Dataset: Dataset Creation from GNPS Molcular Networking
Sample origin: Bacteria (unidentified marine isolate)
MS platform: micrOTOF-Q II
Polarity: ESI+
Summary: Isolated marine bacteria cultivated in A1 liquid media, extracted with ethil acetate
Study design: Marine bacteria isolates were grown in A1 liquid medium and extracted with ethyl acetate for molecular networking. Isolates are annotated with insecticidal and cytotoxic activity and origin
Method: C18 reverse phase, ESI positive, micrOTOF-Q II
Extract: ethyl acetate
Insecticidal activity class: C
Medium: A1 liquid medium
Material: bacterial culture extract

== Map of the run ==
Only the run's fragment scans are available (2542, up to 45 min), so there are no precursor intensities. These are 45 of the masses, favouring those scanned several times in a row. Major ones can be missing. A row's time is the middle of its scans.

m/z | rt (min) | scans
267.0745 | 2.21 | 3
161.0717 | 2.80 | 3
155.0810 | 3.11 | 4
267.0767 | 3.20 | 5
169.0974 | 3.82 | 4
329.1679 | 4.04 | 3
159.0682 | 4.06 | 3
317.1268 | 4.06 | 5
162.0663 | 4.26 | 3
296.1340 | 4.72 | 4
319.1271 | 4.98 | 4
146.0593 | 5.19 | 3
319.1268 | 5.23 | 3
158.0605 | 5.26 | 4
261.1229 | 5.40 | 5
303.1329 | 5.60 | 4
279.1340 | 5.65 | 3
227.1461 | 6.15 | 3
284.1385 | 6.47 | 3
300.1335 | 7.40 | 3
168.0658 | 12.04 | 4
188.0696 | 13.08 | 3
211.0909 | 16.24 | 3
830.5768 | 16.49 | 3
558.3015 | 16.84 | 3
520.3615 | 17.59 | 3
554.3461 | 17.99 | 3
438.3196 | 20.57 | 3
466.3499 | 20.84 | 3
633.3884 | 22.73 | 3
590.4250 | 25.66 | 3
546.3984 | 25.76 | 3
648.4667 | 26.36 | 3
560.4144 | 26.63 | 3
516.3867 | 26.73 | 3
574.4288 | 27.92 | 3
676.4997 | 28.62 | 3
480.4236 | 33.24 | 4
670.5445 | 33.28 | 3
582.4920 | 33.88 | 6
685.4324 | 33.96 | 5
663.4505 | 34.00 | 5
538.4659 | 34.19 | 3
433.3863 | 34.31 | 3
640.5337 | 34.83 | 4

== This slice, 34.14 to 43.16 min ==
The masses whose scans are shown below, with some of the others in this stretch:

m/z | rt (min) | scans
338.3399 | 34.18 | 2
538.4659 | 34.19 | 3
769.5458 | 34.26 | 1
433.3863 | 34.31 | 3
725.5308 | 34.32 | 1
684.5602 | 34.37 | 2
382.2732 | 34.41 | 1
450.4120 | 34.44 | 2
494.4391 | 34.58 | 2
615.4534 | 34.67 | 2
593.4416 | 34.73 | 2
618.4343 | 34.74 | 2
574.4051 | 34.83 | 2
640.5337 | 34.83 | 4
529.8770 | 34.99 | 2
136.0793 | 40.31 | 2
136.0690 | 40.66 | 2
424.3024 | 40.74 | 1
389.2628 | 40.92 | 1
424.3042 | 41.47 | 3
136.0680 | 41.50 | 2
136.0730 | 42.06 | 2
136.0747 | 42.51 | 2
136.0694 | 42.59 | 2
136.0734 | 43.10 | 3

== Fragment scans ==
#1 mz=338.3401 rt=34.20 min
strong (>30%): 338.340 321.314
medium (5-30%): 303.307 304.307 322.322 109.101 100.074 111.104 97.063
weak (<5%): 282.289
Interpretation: A weak lead: FA 22:1 amide, C22H43NO, [M+H]+.
Assigned peaks: m/z 97.063 C6H9O+; m/z 100.074 C5H10NO+; m/z 109.101 C8H13+; m/z 321.314 C22H41O+; m/z 338.340 C22H44NO+ precursor

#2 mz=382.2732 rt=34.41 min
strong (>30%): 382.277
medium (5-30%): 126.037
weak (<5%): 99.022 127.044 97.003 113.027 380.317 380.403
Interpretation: C22H40NO2S+; most likely C22H39NO2S as [M+H]+. No structure assigned.
Possible structures for C22H39NO2S [M+H]+ (probability): CCCCCCCCCCCCCCCC(=O)OCCc1scnc1C (in silico): 23%; none of these: 77%
Assigned peaks: m/z 126.037 C6H8NS+; m/z 382.277 C22H40NO2S+ precursor

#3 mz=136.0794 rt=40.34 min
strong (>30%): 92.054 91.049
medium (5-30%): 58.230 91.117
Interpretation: Tentative composition C5H14NOS+.
Assigned peaks: m/z 92.054 C3H10NS+

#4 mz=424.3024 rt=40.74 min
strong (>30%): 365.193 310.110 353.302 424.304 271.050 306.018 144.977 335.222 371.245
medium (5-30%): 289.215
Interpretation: Tentative composition C24H42NO5+. This scan alone may not settle the call. Much of the strong signal is not assigned to this ion.

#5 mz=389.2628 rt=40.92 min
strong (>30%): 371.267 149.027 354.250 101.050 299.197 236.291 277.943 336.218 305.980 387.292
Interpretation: Not annotated.

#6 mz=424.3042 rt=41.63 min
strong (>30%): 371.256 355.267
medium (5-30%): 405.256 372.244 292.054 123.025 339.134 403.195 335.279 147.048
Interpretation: Tentative composition C24H42NO5+.

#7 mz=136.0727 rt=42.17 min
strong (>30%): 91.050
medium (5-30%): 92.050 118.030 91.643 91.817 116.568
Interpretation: Tentatively 1,3,5-triazinane-1,3,5-triol, ON1CN(O)CN(O)C1 (C3H9N3O3, [M+H]+).
Possible structures for C3H9N3O3 [M+H]+ (probability): 1,3,5-triazinane-1,3,5-triol, ON1CN(O)CN(O)C1: 56%; none of these: 44%
Assigned peaks: m/z 91.050 C2H7N2O2+

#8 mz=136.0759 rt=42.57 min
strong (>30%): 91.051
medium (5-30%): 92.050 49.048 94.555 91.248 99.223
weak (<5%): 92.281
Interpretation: The ion is C8H10NO+. Much of the strong signal is not assigned to this ion.

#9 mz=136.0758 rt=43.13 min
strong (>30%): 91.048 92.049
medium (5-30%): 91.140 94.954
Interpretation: Tentative composition C8H10NO+. Much of the strong signal is not assigned to this ion.

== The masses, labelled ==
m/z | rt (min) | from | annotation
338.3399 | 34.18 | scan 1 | tentatively FA 22:1 amide, C22H43NO [M+H]+, usually a lab contaminant
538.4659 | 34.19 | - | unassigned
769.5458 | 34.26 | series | likely an ethoxylated polymer, in a series 44.026 Da apart in neutral mass
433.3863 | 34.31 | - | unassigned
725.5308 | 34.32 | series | likely an ethoxylated polymer, in a series 44.026 Da apart in neutral mass
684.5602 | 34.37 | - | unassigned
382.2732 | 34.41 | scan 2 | probably C22H39NO2S [M+H]+
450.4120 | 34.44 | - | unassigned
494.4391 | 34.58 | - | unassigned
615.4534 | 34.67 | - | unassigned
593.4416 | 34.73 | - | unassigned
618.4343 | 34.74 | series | likely an ethoxylated polymer, in a series 44.026 Da apart in neutral mass
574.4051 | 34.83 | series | likely an ethoxylated polymer, in a series 44.026 Da apart in neutral mass
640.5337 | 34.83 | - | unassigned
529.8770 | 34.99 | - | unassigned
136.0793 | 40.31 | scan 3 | tentatively C5H14NOS+
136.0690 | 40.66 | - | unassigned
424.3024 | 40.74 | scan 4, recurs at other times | tentatively C24H42NO5+ (the spectrum may be mixed) (perhaps background, or a peak's tail)
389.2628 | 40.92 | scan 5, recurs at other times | unassigned (perhaps background, or a peak's tail)
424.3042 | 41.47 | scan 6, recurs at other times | tentatively C24H42NO5+ (perhaps background, or a peak's tail)
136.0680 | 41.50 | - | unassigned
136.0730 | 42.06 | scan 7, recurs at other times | tentatively 1,3,5-triazinane-1,3,5-triol, C3H9N3O3 [M+H]+ (perhaps background, or a peak's tail)
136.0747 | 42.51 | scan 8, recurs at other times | probably C8H10NO+ (the spectrum may be mixed) (perhaps background, or a peak's tail)
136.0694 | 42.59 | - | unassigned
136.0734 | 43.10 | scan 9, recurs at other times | tentatively C8H10NO+ (the spectrum may be mixed) (perhaps background, or a peak's tail)